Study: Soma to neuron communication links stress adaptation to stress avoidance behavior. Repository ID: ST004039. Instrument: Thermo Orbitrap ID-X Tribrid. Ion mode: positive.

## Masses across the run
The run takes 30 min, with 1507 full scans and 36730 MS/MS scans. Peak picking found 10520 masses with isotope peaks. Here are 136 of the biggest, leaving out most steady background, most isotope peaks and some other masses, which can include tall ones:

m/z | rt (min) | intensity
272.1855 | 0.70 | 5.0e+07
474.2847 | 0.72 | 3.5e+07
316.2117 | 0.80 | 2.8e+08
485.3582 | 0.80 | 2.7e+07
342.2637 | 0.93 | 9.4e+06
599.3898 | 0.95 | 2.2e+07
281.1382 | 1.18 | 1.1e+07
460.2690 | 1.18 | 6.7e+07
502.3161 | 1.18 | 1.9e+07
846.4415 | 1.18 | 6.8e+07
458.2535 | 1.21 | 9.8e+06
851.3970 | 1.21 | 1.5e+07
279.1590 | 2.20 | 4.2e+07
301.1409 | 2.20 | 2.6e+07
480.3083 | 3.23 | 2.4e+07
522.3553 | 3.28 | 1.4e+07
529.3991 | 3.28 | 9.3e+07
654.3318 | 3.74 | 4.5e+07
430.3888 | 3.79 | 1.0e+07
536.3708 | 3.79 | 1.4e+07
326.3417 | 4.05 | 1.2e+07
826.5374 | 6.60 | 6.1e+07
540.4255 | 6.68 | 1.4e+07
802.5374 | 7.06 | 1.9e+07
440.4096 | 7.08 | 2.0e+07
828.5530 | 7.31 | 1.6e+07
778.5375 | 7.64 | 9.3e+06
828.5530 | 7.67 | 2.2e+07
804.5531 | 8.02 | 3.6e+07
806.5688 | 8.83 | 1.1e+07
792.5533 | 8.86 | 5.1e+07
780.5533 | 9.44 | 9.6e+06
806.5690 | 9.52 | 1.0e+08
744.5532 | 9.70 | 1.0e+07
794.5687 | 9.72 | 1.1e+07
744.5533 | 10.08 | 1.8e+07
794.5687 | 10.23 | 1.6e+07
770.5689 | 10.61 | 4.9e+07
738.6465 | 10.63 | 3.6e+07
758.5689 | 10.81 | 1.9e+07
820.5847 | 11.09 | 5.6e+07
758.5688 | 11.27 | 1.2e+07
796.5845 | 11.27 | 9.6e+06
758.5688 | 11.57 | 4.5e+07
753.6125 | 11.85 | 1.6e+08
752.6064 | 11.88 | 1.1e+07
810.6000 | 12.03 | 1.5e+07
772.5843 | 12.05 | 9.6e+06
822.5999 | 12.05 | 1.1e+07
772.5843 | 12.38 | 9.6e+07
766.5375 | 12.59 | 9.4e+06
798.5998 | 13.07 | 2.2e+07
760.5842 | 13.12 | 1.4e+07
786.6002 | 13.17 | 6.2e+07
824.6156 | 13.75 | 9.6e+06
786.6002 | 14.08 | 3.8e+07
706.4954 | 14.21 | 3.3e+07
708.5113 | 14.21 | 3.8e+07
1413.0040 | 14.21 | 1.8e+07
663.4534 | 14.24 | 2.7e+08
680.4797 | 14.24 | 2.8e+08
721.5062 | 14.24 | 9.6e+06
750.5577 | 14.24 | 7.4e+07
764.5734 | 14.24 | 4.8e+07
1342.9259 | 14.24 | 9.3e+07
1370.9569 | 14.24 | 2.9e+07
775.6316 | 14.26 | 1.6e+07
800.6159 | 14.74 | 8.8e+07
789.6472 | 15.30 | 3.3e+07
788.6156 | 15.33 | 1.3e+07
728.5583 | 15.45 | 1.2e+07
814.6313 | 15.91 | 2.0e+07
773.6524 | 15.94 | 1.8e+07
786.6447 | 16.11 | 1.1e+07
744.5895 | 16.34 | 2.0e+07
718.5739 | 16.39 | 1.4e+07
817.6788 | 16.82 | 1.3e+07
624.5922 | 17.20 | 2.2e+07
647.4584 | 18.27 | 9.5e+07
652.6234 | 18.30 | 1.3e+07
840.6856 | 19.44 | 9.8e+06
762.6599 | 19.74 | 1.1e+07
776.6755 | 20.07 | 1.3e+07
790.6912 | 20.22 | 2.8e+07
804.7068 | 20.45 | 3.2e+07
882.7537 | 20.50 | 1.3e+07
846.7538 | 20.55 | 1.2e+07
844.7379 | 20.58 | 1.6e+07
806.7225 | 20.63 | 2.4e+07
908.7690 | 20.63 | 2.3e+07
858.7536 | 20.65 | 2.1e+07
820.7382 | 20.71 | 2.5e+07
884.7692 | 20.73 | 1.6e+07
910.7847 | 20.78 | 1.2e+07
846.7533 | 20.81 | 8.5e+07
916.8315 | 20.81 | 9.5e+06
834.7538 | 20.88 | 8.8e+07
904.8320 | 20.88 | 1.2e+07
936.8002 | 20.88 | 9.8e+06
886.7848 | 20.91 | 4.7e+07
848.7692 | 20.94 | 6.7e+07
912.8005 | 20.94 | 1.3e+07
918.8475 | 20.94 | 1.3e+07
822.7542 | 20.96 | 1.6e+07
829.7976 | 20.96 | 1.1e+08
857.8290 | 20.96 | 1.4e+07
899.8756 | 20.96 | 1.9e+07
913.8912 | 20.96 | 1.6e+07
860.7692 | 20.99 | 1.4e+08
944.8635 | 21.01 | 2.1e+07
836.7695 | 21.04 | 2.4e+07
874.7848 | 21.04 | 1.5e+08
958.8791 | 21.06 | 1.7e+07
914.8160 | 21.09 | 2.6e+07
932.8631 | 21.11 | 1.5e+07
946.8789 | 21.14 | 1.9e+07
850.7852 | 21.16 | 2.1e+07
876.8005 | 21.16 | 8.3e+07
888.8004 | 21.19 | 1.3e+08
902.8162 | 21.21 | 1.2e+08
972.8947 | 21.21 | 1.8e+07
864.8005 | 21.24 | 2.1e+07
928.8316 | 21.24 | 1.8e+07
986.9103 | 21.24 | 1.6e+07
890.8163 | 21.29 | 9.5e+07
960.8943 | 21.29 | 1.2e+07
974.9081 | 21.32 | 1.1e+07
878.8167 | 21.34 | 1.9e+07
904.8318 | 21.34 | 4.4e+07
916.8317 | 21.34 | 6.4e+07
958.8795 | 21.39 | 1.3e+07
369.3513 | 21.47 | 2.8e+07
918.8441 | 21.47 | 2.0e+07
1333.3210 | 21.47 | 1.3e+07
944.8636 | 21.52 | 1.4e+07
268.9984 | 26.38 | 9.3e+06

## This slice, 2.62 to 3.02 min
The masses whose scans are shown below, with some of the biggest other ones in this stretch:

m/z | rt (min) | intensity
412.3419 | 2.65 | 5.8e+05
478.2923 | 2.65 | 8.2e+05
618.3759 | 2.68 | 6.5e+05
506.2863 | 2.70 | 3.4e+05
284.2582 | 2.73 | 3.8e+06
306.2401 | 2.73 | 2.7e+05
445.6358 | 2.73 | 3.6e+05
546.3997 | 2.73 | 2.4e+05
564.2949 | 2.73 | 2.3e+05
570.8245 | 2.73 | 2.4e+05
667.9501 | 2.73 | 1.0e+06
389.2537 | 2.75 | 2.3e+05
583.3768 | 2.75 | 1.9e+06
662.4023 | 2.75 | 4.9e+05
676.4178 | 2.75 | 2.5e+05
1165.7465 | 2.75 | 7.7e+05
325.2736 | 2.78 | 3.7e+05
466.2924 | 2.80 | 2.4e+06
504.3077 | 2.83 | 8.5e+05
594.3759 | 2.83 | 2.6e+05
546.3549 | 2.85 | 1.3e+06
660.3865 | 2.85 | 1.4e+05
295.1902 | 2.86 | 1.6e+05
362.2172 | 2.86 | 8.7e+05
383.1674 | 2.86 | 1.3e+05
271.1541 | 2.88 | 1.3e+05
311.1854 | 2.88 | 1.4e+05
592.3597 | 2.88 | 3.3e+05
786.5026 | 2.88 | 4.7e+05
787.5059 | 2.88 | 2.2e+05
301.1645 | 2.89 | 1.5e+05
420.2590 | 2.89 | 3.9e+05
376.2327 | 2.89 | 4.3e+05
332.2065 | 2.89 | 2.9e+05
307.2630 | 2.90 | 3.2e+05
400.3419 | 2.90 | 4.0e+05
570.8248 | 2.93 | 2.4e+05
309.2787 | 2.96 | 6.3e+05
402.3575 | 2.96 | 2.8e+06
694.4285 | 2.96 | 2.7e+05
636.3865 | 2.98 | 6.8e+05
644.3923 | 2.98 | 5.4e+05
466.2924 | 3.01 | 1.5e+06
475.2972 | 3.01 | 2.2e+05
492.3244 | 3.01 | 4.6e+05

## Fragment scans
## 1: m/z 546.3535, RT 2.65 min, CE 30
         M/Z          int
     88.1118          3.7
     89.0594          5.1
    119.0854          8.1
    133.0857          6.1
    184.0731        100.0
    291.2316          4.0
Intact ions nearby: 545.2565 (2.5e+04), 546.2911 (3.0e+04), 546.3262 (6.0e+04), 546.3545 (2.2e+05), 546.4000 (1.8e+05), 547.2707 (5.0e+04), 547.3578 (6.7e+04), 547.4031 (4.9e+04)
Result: The ion is C28H53NO7P+. Class: Glycerophospholipids.
Fragment ions:
119.0854 C9H11+
184.0731 C5H15NO4P+

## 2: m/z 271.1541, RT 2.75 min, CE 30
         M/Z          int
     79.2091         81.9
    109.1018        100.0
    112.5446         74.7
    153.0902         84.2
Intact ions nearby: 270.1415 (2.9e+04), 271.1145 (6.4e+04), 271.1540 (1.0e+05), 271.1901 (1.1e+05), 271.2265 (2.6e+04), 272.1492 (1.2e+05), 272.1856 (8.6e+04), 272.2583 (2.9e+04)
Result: Best ion formula, uncertain: C14H23O5+. Another ion of the same compound would help confirm this. The spectrum may be mixed.
Fragment ions:
109.1018 C8H13+ loss of C6H10O5
153.0902 C9H13O2+ loss of C5H10O3

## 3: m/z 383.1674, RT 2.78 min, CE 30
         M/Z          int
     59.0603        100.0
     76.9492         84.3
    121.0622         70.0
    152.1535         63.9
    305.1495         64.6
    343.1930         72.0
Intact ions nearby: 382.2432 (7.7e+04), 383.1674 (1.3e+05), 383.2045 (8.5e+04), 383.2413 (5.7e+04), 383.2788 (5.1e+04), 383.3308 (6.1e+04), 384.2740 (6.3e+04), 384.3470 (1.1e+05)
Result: The ion is C17H28NaO8+. Another ion of the same compound would help confirm this. The spectrum may be mixed.

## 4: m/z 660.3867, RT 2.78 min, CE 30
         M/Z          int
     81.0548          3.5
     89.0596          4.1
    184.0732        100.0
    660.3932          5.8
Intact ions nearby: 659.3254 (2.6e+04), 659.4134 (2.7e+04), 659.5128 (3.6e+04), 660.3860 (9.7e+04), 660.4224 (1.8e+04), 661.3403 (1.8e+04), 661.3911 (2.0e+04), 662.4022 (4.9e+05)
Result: The ion is C33H59NO10P+. This scan alone may not settle the call.
Fragment ions:
89.0596 C4H9O2+
184.0732 C5H15NO4P+
660.3932 precursor

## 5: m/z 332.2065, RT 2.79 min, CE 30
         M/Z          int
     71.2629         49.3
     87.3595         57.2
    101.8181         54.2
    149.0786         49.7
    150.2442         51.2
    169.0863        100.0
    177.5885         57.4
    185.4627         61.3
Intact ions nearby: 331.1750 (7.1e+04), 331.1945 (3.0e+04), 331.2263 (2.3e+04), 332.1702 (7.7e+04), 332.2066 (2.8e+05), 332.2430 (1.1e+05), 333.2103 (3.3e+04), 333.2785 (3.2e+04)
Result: Best ion formula, uncertain: C16H30NO6+. This scan alone may not settle the call. Much of the strong signal is not assigned to this ion.

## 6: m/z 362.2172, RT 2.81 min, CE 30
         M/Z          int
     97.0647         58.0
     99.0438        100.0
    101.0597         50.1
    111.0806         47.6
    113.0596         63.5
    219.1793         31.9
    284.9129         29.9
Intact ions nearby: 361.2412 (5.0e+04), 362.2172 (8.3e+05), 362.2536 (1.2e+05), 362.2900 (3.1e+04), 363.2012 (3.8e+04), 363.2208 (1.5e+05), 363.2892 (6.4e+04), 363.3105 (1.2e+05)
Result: Likely formula C17H28O7 ([M+NH4]+, ion C17H32NO7+).
Chance of each structure for C17H28O7 [M+NH4]+:
[6-oxo-6-(2-prop-2-enoyloxyethoxy)hexyl] 6-hydroxyhexanoate, C=CC(=O)OCCOC(=O)CCCCCOC(=O)CCCCCO: 11%
C=CC(=O)OCCCOC(C1COC(C)(C)O1)C1COC(C)(C)O1: 4%
not listed: 85%
Fragment ions:
97.0647 C6H9O+
99.0438 C5H7O2+
101.0597 C5H9O2+
111.0806 C7H11O+
113.0596 C6H9O2+

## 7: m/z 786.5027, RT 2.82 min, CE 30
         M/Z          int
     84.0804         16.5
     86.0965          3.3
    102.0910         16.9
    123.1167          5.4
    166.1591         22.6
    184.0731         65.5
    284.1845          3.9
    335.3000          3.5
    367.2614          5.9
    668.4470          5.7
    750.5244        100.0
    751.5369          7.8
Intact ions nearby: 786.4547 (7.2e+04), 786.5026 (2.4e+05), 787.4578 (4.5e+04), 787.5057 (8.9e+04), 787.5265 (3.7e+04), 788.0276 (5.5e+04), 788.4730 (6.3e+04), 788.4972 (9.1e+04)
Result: Precursor loses HCl to 750.5244. Low-mass fragments fit 166.1591 C11H20N+, 123.1167 C9H15+, 102.0910 C5H12NO+, 84.0804 C5H10N+. No confident formula. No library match.

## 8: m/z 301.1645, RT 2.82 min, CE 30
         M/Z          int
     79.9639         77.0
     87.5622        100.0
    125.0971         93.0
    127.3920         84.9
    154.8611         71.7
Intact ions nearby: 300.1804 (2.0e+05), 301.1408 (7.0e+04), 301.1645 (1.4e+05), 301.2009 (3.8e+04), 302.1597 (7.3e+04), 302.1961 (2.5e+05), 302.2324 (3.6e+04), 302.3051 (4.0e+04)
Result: Best ion formula, uncertain: C15H25O6+. Another ion of the same compound would help confirm this. Much of the strong signal is not assigned to this ion. The spectrum may be mixed.

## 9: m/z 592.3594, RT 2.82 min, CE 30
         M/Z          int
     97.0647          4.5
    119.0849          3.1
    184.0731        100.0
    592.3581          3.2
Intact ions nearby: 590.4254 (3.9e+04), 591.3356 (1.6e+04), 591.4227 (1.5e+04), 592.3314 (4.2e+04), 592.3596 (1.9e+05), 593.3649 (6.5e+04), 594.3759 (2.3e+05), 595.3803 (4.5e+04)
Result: Best ion formula, uncertain: C29H55NO9P+. This scan alone may not settle the call.
Fragment ions:
97.0647 C6H9O+
184.0731 C5H15NO4P+
592.3581 precursor

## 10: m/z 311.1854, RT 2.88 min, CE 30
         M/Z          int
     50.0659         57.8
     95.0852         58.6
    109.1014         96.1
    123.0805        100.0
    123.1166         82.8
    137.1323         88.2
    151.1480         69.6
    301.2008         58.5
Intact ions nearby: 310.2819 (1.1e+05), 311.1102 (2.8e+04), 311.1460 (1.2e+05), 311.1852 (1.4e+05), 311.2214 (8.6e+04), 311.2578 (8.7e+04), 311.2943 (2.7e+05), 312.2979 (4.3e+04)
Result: Best ion formula, uncertain: C17H27O5+. This scan alone may not settle the call. The spectrum may be mixed.
Fragment ions:
95.0852 C7H11+
109.1014 C8H13+
123.0805 C8H11O+ loss of C9H16O4
123.1166 C9H15+ loss of C8H12O5
137.1323 C10H17+ loss of C7H10O5
151.1480 C11H19+ loss of C6H8O5

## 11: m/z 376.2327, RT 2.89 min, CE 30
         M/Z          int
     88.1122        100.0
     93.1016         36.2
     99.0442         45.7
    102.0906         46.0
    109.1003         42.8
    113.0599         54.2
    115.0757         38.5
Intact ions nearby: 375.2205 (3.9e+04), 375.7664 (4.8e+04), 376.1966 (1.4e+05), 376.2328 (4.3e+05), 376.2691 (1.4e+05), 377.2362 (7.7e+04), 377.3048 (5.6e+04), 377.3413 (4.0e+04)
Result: Best ion formula, uncertain: C18H34NO7+.
Fragment ions:
88.1122 C5H14N+
99.0442 C5H7O2+
102.0906 C5H12NO+
109.1003 C8H13+
113.0599 C6H9O2+
115.0757 C6H11O2+

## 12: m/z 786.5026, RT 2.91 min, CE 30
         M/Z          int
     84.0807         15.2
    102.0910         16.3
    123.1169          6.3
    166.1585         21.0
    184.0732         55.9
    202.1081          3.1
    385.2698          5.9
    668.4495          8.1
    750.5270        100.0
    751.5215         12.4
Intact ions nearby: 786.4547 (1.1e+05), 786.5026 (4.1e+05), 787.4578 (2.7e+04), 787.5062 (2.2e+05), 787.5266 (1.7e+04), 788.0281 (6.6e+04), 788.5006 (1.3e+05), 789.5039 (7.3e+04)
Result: Low-mass fragments fit 166.1585 C11H20N+, 123.1169 C9H15+, 102.0910 C5H12NO+, 84.0807 C5H10N+. No confident formula. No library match.

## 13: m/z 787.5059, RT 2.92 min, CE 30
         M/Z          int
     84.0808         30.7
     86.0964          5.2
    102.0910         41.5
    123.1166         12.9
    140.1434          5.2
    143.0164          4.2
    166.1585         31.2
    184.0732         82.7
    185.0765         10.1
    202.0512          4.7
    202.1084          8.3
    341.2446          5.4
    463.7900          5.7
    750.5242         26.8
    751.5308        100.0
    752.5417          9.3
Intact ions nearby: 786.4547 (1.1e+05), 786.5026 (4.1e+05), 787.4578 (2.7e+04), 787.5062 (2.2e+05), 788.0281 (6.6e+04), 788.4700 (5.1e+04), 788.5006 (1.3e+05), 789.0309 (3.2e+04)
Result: Low-mass fragments fit 166.1585 C11H20N+, 140.1434 C9H18N+, 123.1166 C9H15+, 102.0910 C5H12NO+, 86.0964 C5H12N+, 84.0808 C5H10N+. No confident formula. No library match.

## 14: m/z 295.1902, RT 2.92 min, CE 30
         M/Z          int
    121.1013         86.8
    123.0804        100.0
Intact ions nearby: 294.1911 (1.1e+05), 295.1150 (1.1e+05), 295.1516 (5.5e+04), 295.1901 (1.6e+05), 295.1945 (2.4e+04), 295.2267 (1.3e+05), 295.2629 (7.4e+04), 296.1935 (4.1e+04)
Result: Best ion formula, uncertain: C17H27O4+. This scan alone may not settle the call. The spectrum may be mixed.
Fragment ions:
121.1013 C9H13+ loss of C8H14O4
123.0804 C8H11O+ loss of C9H16O3

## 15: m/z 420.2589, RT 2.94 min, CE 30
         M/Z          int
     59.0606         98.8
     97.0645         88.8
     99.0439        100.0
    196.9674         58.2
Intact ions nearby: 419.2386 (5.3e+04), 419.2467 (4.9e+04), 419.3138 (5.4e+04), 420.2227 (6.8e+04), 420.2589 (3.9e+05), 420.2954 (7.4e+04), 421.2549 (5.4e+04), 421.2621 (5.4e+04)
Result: Best ion formula, uncertain: C20H38NO8+. This scan alone may not settle the call.
Fragment ions:
97.0645 C6H9O+
99.0439 C5H7O2+

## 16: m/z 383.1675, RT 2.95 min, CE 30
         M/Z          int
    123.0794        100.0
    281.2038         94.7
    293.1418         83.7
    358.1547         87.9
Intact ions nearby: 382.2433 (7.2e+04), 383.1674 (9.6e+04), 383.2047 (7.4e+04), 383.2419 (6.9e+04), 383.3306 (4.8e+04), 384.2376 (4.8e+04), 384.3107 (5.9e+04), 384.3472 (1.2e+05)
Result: Best ion formula, uncertain: C17H28NaO8+. Another ion of the same compound would help confirm this. The spectrum may be mixed.

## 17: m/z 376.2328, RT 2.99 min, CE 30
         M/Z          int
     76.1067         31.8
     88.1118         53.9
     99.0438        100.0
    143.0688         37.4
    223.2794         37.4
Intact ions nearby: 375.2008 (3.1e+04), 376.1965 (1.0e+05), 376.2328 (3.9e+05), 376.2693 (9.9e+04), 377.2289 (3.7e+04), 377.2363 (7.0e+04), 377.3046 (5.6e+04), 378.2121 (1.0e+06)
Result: Best ion formula, uncertain: C18H34NO7+. This scan alone may not settle the call.
Fragment ions:
88.1118 C5H14N+
99.0438 C5H7O2+

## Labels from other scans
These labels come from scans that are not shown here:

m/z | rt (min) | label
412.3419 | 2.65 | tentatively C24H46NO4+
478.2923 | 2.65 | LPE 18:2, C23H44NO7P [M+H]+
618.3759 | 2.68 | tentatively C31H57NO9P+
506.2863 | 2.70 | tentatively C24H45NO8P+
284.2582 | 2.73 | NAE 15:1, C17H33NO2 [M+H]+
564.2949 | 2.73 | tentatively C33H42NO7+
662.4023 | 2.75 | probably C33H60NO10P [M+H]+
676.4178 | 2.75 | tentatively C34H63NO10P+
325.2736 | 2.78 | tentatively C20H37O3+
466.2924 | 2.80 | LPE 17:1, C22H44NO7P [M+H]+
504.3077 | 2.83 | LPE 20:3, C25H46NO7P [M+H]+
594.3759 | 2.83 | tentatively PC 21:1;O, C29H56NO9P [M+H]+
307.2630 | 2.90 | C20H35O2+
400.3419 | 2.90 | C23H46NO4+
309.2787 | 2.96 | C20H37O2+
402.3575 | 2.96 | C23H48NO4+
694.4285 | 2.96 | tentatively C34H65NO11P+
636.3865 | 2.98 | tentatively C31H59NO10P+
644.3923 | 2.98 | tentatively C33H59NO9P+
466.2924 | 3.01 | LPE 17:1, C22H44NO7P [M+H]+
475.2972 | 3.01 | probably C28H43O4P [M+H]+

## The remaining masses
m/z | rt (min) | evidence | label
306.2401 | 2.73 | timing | probably [M+Na]+ of the molecule that gives 284.2582 (NAE 15:1)
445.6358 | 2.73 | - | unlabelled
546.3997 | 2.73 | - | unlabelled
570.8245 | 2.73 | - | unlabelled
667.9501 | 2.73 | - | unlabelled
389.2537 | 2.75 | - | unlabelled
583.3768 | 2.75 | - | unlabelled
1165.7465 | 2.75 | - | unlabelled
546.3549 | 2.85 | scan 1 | C28H53NO7P+
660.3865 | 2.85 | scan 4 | probably C33H59NO10P+
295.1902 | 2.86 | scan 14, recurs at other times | tentatively C17H27O4+ (the spectrum may be mixed) (perhaps background, or a peak's tail)
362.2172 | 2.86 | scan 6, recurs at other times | probably C17H28O7 [M+NH4]+ (perhaps background, or a peak's tail)
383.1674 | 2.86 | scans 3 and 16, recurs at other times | probably C17H28NaO8+ (the spectrum may be mixed) (perhaps background, or a peak's tail)
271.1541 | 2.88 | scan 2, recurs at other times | tentatively C14H23O5+ (the spectrum may be mixed) (perhaps background, or a peak's tail)
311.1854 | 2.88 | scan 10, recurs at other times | tentatively C17H27O5+ (the spectrum may be mixed) (perhaps background, or a peak's tail)
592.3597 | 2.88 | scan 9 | tentatively C29H55NO9P+
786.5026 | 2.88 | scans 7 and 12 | unlabelled
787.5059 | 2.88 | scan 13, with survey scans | probably an isotope peak of 786.5026
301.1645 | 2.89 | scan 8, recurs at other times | tentatively C15H25O6+ (the spectrum may be mixed) (perhaps background, or a peak's tail)
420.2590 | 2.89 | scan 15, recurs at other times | tentatively C20H38NO8+ (perhaps background, or a peak's tail)
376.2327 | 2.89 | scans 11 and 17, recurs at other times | tentatively C18H34NO7+ (perhaps background, or a peak's tail)
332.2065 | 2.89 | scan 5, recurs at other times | tentatively C16H30NO6+ (the spectrum may be mixed) (perhaps background, or a peak's tail)
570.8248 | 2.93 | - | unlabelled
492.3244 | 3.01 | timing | probably [M+NH4]+ of the molecule that gives 475.2972 (C28H43O4P)

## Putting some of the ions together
- At 2.73 min, 2 masses probably come from one molecule, NAE 15:1 (C17H33NO2): 284.2582 [M+H]+ and 306.2401 [M+Na]+.
- At 3.01 min, 2 masses probably come from one molecule, C28H43O4P: 475.2972 [M+H]+ and 492.3244 [M+NH4]+.